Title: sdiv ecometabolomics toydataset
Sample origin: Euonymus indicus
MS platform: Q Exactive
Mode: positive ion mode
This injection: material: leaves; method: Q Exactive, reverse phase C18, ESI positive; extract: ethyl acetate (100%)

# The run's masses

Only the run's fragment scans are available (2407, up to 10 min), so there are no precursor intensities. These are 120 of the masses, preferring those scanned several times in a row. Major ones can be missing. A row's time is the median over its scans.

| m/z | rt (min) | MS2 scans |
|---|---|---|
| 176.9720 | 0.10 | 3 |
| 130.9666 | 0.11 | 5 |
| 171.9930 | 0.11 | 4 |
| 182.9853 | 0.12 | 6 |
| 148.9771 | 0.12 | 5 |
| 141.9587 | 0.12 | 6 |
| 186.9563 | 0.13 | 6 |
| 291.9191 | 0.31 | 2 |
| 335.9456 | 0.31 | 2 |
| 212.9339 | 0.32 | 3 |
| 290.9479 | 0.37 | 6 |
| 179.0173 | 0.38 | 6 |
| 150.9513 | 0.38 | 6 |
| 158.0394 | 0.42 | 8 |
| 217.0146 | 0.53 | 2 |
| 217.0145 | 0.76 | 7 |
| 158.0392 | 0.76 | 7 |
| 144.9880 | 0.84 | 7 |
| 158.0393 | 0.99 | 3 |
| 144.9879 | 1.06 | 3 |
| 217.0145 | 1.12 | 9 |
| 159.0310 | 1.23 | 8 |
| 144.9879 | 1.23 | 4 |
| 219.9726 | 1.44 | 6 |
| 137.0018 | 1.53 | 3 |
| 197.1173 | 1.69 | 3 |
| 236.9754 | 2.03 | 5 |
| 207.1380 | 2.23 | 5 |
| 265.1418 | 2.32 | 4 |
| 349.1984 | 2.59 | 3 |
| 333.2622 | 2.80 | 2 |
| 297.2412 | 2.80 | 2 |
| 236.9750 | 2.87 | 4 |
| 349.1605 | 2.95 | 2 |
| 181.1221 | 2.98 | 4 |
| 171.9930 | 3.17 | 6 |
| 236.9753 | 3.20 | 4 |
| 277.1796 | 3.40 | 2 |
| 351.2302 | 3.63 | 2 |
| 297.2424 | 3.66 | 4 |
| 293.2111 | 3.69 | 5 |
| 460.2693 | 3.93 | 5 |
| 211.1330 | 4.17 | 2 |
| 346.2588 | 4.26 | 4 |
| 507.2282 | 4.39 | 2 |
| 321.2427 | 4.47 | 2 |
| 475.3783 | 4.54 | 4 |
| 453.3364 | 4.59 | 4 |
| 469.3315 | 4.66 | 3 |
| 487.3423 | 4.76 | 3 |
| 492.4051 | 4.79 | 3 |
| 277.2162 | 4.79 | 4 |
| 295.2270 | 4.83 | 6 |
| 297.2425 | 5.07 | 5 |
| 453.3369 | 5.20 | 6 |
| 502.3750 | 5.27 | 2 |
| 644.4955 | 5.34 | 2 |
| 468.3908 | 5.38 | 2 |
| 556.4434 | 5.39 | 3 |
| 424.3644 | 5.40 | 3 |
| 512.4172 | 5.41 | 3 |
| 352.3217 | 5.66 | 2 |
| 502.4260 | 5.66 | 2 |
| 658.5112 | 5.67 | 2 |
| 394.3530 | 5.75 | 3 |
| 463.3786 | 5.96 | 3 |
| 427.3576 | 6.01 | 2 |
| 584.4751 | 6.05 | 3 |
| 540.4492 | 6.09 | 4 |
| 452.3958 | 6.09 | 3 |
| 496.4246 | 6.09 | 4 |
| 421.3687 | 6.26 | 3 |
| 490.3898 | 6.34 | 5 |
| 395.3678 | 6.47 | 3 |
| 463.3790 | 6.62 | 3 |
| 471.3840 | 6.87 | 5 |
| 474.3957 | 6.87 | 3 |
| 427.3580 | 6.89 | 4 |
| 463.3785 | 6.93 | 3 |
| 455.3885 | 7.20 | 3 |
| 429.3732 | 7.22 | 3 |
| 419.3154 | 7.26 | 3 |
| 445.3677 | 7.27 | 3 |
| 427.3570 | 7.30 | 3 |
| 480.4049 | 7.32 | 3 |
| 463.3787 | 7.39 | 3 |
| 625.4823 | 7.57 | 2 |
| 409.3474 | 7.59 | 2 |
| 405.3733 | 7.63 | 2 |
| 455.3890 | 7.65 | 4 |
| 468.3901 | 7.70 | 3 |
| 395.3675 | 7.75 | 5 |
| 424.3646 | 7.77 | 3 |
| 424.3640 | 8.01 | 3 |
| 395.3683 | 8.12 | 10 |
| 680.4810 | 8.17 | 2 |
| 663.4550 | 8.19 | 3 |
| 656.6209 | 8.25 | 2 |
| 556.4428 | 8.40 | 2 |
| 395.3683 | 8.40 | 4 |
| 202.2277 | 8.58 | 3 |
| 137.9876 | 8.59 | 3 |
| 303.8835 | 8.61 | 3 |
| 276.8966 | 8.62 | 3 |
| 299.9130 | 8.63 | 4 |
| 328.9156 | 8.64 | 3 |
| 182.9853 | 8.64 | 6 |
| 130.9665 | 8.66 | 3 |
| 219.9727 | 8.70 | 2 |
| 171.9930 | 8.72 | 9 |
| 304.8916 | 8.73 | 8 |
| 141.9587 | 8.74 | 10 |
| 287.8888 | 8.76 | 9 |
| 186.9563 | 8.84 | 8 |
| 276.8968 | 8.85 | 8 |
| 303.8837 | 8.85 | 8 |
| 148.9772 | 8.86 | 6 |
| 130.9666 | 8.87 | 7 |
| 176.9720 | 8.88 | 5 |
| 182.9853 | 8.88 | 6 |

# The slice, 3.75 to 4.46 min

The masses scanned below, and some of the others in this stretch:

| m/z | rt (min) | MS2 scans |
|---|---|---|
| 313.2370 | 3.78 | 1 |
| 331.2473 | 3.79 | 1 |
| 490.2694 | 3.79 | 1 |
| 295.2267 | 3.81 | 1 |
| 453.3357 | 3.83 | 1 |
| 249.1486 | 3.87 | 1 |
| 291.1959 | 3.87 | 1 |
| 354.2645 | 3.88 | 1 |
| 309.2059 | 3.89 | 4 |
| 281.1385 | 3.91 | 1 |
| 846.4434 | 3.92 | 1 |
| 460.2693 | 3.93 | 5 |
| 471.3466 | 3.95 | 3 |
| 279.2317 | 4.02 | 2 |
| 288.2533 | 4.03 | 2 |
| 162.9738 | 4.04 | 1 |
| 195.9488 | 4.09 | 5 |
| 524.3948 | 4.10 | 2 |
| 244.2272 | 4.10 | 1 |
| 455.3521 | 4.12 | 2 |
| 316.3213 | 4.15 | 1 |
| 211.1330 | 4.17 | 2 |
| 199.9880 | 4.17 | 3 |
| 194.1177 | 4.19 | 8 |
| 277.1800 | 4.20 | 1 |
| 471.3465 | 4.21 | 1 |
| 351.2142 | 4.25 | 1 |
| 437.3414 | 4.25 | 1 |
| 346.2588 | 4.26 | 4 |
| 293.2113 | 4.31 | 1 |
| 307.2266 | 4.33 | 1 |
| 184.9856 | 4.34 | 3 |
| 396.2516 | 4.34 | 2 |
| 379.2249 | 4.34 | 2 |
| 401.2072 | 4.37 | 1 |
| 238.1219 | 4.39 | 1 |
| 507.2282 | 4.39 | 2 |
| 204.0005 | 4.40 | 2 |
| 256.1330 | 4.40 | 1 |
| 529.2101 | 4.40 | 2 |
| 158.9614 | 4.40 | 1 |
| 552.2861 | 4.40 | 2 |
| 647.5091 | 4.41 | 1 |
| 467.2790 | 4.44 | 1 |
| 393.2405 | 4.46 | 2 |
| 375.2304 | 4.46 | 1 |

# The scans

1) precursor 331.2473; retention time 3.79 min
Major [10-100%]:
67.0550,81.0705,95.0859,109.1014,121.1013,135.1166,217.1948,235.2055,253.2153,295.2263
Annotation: C18H35O5+; most likely C18H34O5 as [M+H]+. No structure assigned. Confidence 0.99.
Annotated peaks:
- 235.2055: C16H27O+
- 217.1948: C16H25+
- 135.1166: C10H15+
- 121.1013: C9H13+
- 109.1014: C8H13+
- 95.0859: C7H11+
- 81.0705: C6H9+
- 67.0550: C5H7+

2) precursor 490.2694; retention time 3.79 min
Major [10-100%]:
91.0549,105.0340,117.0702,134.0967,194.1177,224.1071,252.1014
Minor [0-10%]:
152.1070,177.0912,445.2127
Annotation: Ion formula probably C29H36N3O4+. Confidence 0.80.
Annotated peaks:
- 445.2127: C27H29N2O4+ (C2H7N lost)
- 224.1071: C15H14NO+
- 194.1177: C11H16NO2+
- 177.0912: C11H13O2+
- 134.0967: C9H12N+
- 117.0702: C9H9+
- 105.0340: C7H5O+
- 91.0549: C7H7+

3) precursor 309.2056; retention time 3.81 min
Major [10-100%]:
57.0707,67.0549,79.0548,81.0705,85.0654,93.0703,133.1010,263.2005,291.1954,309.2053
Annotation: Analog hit: FA 18:2;O3 | [M+H-2H2O]+ | delta +15.9949 | +O. 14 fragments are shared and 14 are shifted. Ion formula C18H29O4+. The formula is firmer than the structure.
Annotated peaks:
- 309.2053: C18H29O4+ precursor
- 291.1954: C18H27O3+ (H2O lost)
- 263.2005: C17H27O2+ (CH2O2 lost)
- 133.1010: C10H13+
- 93.0703: C7H9+
- 85.0654: C5H9O+
- 81.0705: C6H9+
- 79.0548: C6H7+
- 67.0549: C5H7+

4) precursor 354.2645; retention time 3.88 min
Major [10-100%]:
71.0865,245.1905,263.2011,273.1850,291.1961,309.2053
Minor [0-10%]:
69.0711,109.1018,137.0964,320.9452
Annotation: C20H36NO4+; most likely C20H32O4 as [M+NH4]+. No structure assigned. Confidence 0.88.
Annotated peaks:
- 291.1961: C18H27O3+
- 273.1850: C18H25O2+
- 263.2011: C17H27O2+ (C3H9NO2 lost)
- 245.1905: C17H25O+
- 137.0964: C9H13O+
- 109.1018: C8H13+
- 71.0865: C5H11+

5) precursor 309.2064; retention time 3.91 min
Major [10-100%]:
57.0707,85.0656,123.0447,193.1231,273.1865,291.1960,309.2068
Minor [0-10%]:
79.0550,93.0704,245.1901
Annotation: Composition C18H29O4+; not identified further. Confidence 0.98.
Annotated peaks:
- 309.2068: C18H29O4+ precursor
- 291.1960: C18H27O3+ (H2O lost)
- 273.1865: C18H25O2+ (2 H2O lost)
- 245.1901: C17H25O+ (CH2O2 + H2O lost)
- 193.1231: C12H17O2+
- 123.0447: C7H7O2+
- 93.0704: C7H9+
- 85.0656: C5H9O+
- 79.0550: C6H7+
- 57.0707: C4H9+

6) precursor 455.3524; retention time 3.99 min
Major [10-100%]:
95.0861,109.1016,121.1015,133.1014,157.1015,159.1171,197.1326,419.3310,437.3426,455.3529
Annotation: Composition C30H47O3+; not identified further. Confidence 1.00.
Annotated peaks:
- 455.3529: C30H47O3+ precursor
- 437.3426: C30H45O2+ (H2O lost)
- 419.3310: C30H43O+ (2 H2O lost)
- 197.1326: C15H17+
- 159.1171: C12H15+
- 157.1015: C12H13+
- 133.1014: C10H13+
- 121.1015: C9H13+
- 109.1016: C8H13+
- 95.0861: C7H11+

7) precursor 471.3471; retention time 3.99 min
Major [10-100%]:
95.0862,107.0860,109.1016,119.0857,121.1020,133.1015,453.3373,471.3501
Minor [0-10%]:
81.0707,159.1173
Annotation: Composition C30H47O4+; not identified further. Confidence 1.00.
Annotated peaks:
- 471.3501: C30H47O4+ precursor
- 453.3373: C30H45O3+ (H2O lost)
- 159.1173: C12H15+
- 133.1015: C10H13+
- 121.1020: C9H13+
- 119.0857: C9H11+
- 109.1016: C8H13+
- 107.0860: C8H11+
- 95.0862: C7H11+
- 81.0707: C6H9+

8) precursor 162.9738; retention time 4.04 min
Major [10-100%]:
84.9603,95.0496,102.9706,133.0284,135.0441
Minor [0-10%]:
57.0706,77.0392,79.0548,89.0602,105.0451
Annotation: Probably not a sample metabolite as such: calcium adduct ion, CaC3H7O3S+. Confidence 0.60.

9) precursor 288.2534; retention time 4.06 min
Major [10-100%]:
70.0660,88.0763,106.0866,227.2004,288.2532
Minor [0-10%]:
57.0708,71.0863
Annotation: [M+H]+ of Lauryl diethanolamide (C16H33NO3); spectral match. CCCCCCCCCCCC(=O)N(CCO)CCO The spectrum does not place double bonds or branches. (Lipids and lipid-like molecules > Fatty Acyls).
Annotated peaks:
- 288.2532: C16H34NO3+ precursor
- 227.2004: C14H27O2+ (C2H7NO lost)
- 106.0866: C4H12NO2+
- 88.0763: C4H10NO+
- 71.0863: C5H11+
- 70.0660: C4H8N+
- 57.0708: C4H9+

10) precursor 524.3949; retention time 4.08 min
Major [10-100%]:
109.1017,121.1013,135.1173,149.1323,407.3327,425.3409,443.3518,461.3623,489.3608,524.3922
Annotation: Ion formula probably C30H54NO6+. Confidence 0.76.
Annotated peaks:
- 524.3922: C30H54NO6+ precursor
- 489.3608: C30H49O5+ (H2O + NH3 lost)
- 461.3623: C29H49O4+ (CH5NO2 lost)
- 443.3518: C29H47O3+
- 407.3327: C29H43O+
- 149.1323: C11H17+
- 135.1173: C10H15+
- 121.1013: C9H13+
- 109.1017: C8H13+

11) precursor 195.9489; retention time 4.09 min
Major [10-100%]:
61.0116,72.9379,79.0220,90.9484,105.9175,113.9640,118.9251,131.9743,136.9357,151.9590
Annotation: Reads as inorganic or metal-containing ion. Confidence 0.80.

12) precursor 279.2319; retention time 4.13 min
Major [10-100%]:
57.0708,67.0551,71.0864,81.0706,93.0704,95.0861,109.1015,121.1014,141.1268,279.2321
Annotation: Composition C18H31O2+; not identified further. Confidence 1.00.
Annotated peaks:
- 279.2321: C18H31O2+ precursor
- 121.1014: C9H13+
- 109.1015: C8H13+
- 95.0861: C7H11+
- 93.0704: C7H9+
- 81.0706: C6H9+
- 71.0864: C5H11+
- 67.0551: C5H7+
- 57.0708: C4H9+

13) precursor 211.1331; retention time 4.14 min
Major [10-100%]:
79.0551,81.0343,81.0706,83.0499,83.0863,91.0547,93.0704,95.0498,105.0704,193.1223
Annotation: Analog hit: Dodecanedioic acid | O=C(O)CCCCCCCCCCC(=O)O | [M+H-H2O]+ | delta -2.0157 | -H2. (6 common, 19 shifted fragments) Ion formula C12H19O3+. The scaffold is a hypothesis.
Annotated peaks:
- 105.0704: C8H9+
- 95.0498: C6H7O+
- 93.0704: C7H9+
- 91.0547: C7H7+
- 83.0863: C6H11+
- 83.0499: C5H7O+
- 81.0706: C6H9+
- 81.0343: C5H5O+
- 79.0551: C6H7+

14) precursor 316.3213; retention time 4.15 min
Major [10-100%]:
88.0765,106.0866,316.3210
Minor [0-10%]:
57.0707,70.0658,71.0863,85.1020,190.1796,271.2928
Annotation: Composition C19H42NO2+; not identified further. Confidence 1.00.
Annotated peaks:
- 316.3210: C19H42NO2+ precursor
- 85.1020: C6H13+
- 71.0863: C5H11+
- 57.0707: C4H9+

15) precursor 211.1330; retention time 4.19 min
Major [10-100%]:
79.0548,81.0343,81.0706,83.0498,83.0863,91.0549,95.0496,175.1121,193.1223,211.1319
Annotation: Composition C12H19O3+; not identified further. Confidence 1.00.
Annotated peaks:
- 211.1319: C12H19O3+ precursor
- 193.1223: C12H17O2+ (H2O lost)
- 175.1121: C12H15O+ (2 H2O lost)
- 95.0496: C6H7O+
- 91.0549: C7H7+
- 83.0863: C6H11+
- 83.0498: C5H7O+
- 81.0706: C6H9+
- 81.0343: C5H5O+
- 79.0548: C6H7+

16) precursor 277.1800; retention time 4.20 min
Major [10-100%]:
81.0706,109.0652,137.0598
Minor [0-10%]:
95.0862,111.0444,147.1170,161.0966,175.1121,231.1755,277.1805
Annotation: Composition C17H25O3+; not identified further. Confidence 1.00.
Annotated peaks:
- 277.1805: C17H25O3+ precursor
- 231.1755: C16H23O+ (CH2O2 lost)
- 175.1121: C12H15O+
- 161.0966: C11H13O+
- 147.1170: C11H15+
- 137.0598: C8H9O2+
- 111.0444: C6H7O2+
- 109.0652: C7H9O+
- 95.0862: C7H11+
- 81.0706: C6H9+

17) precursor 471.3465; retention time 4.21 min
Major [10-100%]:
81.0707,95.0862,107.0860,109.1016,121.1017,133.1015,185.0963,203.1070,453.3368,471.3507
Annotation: C30H47O4+; most likely C30H46O4 as [M+H]+. No structure assigned. Confidence 0.81.
Chance of each structure for C30H46O4 [M+H]+:
- CC(C)C(=O)CCC(C)C1CCC2(C)C3=C(C(=O)CC12C)C1(C)CCC(O)C(C)(C)C1CC3=O: 18%
- Kuguacin A, CC(CC=CC(C)(C)O)C1CCC2(C)C3C(=O)C=C4C(CCC(O)C4(C)C)C3(C=O)CCC12C: 4%
- other: 78%
Annotated peaks:
- 471.3507: C30H47O4+ precursor
- 453.3368: C30H45O3+ (H2O lost)
- 203.1070: C13H15O2+
- 185.0963: C13H13O+
- 133.1015: C10H13+
- 121.1017: C9H13+
- 109.1016: C8H13+
- 107.0860: C8H11+
- 95.0862: C7H11+
- 81.0707: C6H9+

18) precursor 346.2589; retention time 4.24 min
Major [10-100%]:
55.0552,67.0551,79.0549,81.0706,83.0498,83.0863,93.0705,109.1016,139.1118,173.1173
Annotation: C18H36NO5+; most likely C18H32O5 as [M+NH4]+. No structure assigned. Confidence 0.99.
Annotated peaks:
- 173.1173: C9H17O3+
- 139.1118: C9H15O+
- 109.1016: C8H13+
- 93.0705: C7H9+
- 83.0863: C6H11+
- 83.0498: C5H7O+
- 81.0706: C6H9+
- 79.0549: C6H7+
- 67.0551: C5H7+
- 55.0552: C4H7+

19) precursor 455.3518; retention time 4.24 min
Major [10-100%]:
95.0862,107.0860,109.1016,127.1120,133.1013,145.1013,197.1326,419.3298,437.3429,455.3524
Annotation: Composition C30H47O3+; not identified further. Confidence 1.00.
Annotated peaks:
- 455.3524: C30H47O3+ precursor
- 437.3429: C30H45O2+ (H2O lost)
- 197.1326: C15H17+
- 145.1013: C11H13+
- 133.1013: C10H13+
- 127.1120: C8H15O+
- 109.1016: C8H13+
- 107.0860: C8H11+
- 95.0862: C7H11+

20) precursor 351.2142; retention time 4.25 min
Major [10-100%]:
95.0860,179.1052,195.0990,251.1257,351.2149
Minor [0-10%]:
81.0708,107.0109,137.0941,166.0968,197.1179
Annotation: Comes out with scan 18, and the two masses fit one molecule, C18H32O5, as [M+NH4]+ there and [M+Na]+ here. The ion is then C18H32NaO5+.
Annotated peaks:
- 351.2149: C18H32NaO5+ precursor
- 251.1257: C12H20NaO4+
- 197.1179: C11H17O3+
- 195.0990: C9H16NaO3+
- 179.1052: C9H16NaO2+
- 137.0941: C7H14NaO+
- 107.0109: C4H4NaO2+
- 95.0860: C7H11+
- 81.0708: C6H9+

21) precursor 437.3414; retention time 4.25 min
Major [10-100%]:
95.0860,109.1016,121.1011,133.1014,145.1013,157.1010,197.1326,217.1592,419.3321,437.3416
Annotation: Composition C30H45O2+; not identified further. Confidence 1.00.
Annotated peaks:
- 437.3416: C30H45O2+ precursor
- 419.3321: C30H43O+ (H2O lost)
- 217.1592: C15H21O+
- 197.1326: C15H17+
- 157.1010: C12H13+
- 145.1013: C11H13+
- 133.1014: C10H13+
- 121.1011: C9H13+
- 109.1016: C8H13+
- 95.0860: C7H11+

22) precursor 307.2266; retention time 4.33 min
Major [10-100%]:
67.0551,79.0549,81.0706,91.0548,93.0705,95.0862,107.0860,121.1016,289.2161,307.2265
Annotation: Composition C19H31O3+; not identified further. Confidence 1.00.
Annotated peaks:
- 307.2265: C19H31O3+ precursor
- 289.2161: C19H29O2+ (H2O lost)
- 121.1016: C9H13+
- 107.0860: C8H11+
- 95.0862: C7H11+
- 93.0705: C7H9+
- 91.0548: C7H7+
- 81.0706: C6H9+
- 79.0549: C6H7+
- 67.0551: C5H7+

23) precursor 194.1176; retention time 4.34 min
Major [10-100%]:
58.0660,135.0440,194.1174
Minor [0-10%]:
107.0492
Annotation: [M]+ of C11H16NO2; a weak lead is (4-carboxyphenyl)methyl-trimethylazanium, C[N+](C)(C)Cc1ccc(C(=O)O)cc1 or something close to it. Confidence 0.52.
Chance of each structure for C11H16NO2 [M]+:
- (4-carboxyphenyl)methyl-trimethylazanium, C[N+](C)(C)Cc1ccc(C(=O)O)cc1: 28%
- (3-carboxyphenyl)methyl-trimethylazanium, C[N+](C)(C)Cc1cccc(C(=O)O)c1: 6%
- other: 66%
Annotated peaks:
- 194.1174: C11H16NO2+ precursor
- 135.0440: C8H7O2+ (C3H9N lost)
- 107.0492: C7H7O+ (C4H9NO lost)
- 58.0660: C3H8N+

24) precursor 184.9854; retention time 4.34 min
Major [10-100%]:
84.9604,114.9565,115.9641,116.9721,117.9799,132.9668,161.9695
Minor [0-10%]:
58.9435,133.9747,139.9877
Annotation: Reads as inorganic or metal-containing ion. Confidence 0.80.

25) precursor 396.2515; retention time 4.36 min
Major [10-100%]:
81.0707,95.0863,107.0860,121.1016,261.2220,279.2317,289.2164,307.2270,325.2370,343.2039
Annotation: Ion formula probably C25H34NO3+. A better scan would help confirm this. Confidence 0.63.
Annotated peaks:
- 307.2270: C19H31O3+ (C6H3N lost)
- 289.2164: C19H29O2+
- 261.2220: C18H29O+
- 121.1016: C9H13+
- 107.0860: C8H11+
- 95.0863: C7H11+
- 81.0707: C6H9+

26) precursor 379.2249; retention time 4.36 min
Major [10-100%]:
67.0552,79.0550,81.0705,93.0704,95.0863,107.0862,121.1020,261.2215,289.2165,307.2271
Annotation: Fragments with one fitting formula: 121.1020 C9H13+, 107.0862 C8H11+, 95.0863 C7H11+, 93.0704 C7H9+, 81.0705 C6H9+, 79.0550 C6H7+.

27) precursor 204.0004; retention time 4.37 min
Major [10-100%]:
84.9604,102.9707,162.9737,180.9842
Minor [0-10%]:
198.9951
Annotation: Reads as inorganic or metal-containing ion. Confidence 0.80.

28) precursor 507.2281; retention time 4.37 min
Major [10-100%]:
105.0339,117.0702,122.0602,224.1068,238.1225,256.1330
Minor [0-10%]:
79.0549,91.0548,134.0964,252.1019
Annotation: Level 2: Asperphenamate | C32H30N2O4 | [M+H]+ | O=C(NC(COC(=O)C(Cc1ccccc1)NC(=O)c1ccccc1)Cc1ccccc1)c1ccccc1.
Annotated peaks:
- 252.1019: C16H14NO2+
- 238.1225: C16H16NO+
- 224.1068: C15H14NO+
- 134.0964: C9H12N+
- 122.0602: C7H8NO+
- 117.0702: C9H9+
- 105.0339: C7H5O+ benzoyl
- 91.0548: C7H7+ benzyl/tropylium
- 79.0549: C6H7+

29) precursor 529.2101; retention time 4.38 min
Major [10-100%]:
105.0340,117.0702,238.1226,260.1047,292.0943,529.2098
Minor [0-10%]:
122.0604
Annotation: Appears at about the same time as scan 28, and the two masses fit one molecule, C32H30N2O4, as [M+H]+ there and [M+Na]+ here. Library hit: Asperphenamate; C32H30N2O4; [M+Na]+; O=C(NC(COC(=O)C(Cc1ccccc1)NC(=O)c1ccccc1)Cc1ccccc1)c1ccccc1. Class: Organic acids and derivatives > Carboxylic acids and derivatives.
Annotated peaks:
- 529.2098: C32H30N2NaO4+ precursor
- 292.0943: C16H15NNaO3+
- 260.1047: C16H15NNaO+
- 238.1226: C16H16NO+
- 122.0604: C7H8NO+
- 117.0702: C9H9+
- 105.0340: C7H5O+ benzoyl

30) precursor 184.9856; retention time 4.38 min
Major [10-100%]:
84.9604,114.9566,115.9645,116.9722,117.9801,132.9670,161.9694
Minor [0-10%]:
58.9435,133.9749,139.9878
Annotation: Reads as inorganic or metal-containing ion. Confidence 0.80.

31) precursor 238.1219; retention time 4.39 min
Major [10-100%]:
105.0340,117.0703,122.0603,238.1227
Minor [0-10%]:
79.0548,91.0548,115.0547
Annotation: [M+H]+ of C16H15NO; best candidate, uncertain: N-(2,3-dihydro-1H-inden-2-yl)benzamide, O=C(NC1Cc2ccccc2C1)c1ccccc1. Confidence 0.68.
Chance of each structure for C16H15NO [M+H]+:
- N-(2,3-dihydro-1H-inden-2-yl)benzamide, O=C(NC1Cc2ccccc2C1)c1ccccc1: 68%
- other: 32%
Annotated peaks:
- 238.1227: C16H16NO+ precursor
- 122.0603: C7H8NO+
- 117.0703: C9H9+
- 105.0340: C7H5O+
- 79.0548: C6H7+

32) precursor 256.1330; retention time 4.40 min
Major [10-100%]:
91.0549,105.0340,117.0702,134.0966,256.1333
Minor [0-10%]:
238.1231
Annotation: Composition C16H18NO2+; not identified further. Confidence 1.00.
Annotated peaks:
- 256.1333: C16H18NO2+ precursor
- 238.1231: C16H16NO+ (H2O lost)
- 134.0966: C9H12N+
- 117.0702: C9H9+
- 105.0340: C7H5O+
- 91.0549: C7H7+

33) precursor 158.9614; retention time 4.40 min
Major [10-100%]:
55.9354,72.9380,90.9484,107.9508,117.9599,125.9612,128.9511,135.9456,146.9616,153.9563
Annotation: Reads as salt cluster ion. Confidence 0.80.

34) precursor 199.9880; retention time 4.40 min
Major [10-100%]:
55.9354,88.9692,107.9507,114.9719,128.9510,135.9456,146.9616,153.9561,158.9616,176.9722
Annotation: Reads as inorganic or metal-containing ion. Confidence 0.80.

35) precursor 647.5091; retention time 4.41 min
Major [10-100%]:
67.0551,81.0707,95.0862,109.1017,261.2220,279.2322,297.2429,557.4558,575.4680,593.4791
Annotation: Losses from the precursor: 3 H2O to 593.4791. Ranked ion formulas (unconfirmed): C36H71O9+, score 0.79. If right, neutral C36H70O9, [M+H]+. If C36H71O9+: peaks explained: 593.4791 C36H65O6+, 575.4680 C36H63O5+, 297.2429 C18H33O3+, 279.2322 C18H31O2+, 261.2220 C18H29O+, 109.1017 C8H13+, 95.0862 C7H11+, 81.0707 C6H9+, 67.0551 C5H7+.

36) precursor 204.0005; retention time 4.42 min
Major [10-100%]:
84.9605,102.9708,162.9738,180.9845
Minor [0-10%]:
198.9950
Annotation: Reads as inorganic or metal-containing ion. Confidence 0.80.

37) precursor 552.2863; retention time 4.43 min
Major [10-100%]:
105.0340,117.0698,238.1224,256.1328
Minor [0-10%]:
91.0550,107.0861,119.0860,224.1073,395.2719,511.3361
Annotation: C34H38N3O4+; most likely C34H34N2O4 as [M+NH4]+. No structure assigned.

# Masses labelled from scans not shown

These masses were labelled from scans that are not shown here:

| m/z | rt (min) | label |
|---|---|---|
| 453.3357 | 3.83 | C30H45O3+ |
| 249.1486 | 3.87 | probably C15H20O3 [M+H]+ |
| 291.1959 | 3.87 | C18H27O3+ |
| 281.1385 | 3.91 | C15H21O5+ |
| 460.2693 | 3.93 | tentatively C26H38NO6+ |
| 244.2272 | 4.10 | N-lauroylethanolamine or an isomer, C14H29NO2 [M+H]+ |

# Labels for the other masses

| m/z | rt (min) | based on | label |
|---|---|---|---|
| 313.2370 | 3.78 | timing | probably [M+H-H2O]+ of the molecule that gives 331.2473 (C18H34O5) |
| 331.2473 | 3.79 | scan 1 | probably C18H34O5 [M+H]+ |
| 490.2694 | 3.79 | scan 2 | tentatively C29H36N3O4+ |
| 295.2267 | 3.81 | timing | probably [M+H-2H2O]+ of the molecule that gives 331.2473 (C18H34O5) |
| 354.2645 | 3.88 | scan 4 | probably C20H32O4 [M+NH4]+ |
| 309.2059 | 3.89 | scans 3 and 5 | C18H29O4+ |
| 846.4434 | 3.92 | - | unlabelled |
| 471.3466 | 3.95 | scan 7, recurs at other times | C30H47O4+ (perhaps background, or a peak's tail) |
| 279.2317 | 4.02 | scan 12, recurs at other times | C18H31O2+ (perhaps background, or a peak's tail) |
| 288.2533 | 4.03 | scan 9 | putatively Lauryl diethanolamide or an isomer, C16H33NO3 [M+H]+, usually a lab contaminant |
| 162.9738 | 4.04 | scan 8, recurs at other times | probably a calcium adduct ion (perhaps background, or a peak's tail) |
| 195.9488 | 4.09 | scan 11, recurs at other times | probably an inorganic or metal-containing ion (perhaps background, or a peak's tail) |
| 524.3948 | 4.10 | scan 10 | tentatively C30H54NO6+ |
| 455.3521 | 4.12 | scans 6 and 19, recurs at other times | C30H47O3+ (perhaps background, or a peak's tail) |
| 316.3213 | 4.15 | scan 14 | C19H42NO2+ |
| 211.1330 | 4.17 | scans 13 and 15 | C12H19O3+ |
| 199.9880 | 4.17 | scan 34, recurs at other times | probably an inorganic or metal-containing ion (perhaps background, or a peak's tail) |
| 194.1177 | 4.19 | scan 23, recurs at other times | tentatively (4-carboxyphenyl)methyl-trimethylazanium or an isomer, C11H16NO2 [M]+, usually a lab contaminant (perhaps background, or a peak's tail) |
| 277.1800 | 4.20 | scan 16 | C17H25O3+ |
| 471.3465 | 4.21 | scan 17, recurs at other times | probably C30H46O4 [M+H]+ (perhaps background, or a peak's tail) |
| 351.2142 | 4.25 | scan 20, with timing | probably [M+Na]+ of the molecule that gives 346.2588 (C18H32O5) |
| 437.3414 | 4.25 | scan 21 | C30H45O2+ |
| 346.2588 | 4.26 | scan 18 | probably C18H32O5 [M+NH4]+ |
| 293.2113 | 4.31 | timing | probably [M+H-2H2O]+ of the molecule that gives 346.2588 (C18H32O5) |
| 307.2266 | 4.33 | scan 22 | C19H31O3+ |
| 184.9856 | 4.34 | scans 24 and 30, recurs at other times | probably an inorganic or metal-containing ion (perhaps background, or a peak's tail) |
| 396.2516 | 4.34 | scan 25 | tentatively C25H34NO3+ |
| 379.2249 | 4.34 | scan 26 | unlabelled |
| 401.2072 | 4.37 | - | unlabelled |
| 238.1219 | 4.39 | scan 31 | tentatively N-(2,3-dihydro-1H-inden-2-yl)benzamide, C16H15NO [M+H]+ |
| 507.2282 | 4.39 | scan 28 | putatively Asperphenamate, C32H30N2O4 [M+H]+ |
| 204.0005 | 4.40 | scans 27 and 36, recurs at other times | probably an inorganic or metal-containing ion (perhaps background, or a peak's tail) |
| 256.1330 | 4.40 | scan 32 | C16H18NO2+ |
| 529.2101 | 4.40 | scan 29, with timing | probably [M+Na]+ of the molecule that gives 507.2282 (putatively Asperphenamate) |
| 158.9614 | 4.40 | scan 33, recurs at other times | probably a salt cluster ion (perhaps background, or a peak's tail) |
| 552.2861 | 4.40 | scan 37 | probably C34H34N2O4 [M+NH4]+ |
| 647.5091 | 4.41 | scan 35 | unlabelled |
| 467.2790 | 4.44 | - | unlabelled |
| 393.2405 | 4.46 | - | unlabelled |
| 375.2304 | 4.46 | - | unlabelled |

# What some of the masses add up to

- At 3.79 min, 3 masses probably come from one molecule, C18H34O5: 331.2473 [M+H]+, 313.2370 [M+H-H2O]+ and 295.2267 [M+H-2H2O]+.
- At 4.26 min, 3 masses probably come from one molecule, C18H32O5: 346.2588 [M+NH4]+, 351.2142 [M+Na]+ and 293.2113 [M+H-2H2O]+.
- At 4.39 min, 2 masses probably come from one molecule, putatively Asperphenamate (C32H30N2O4): 507.2282 [M+H]+ and 529.2101 [M+Na]+.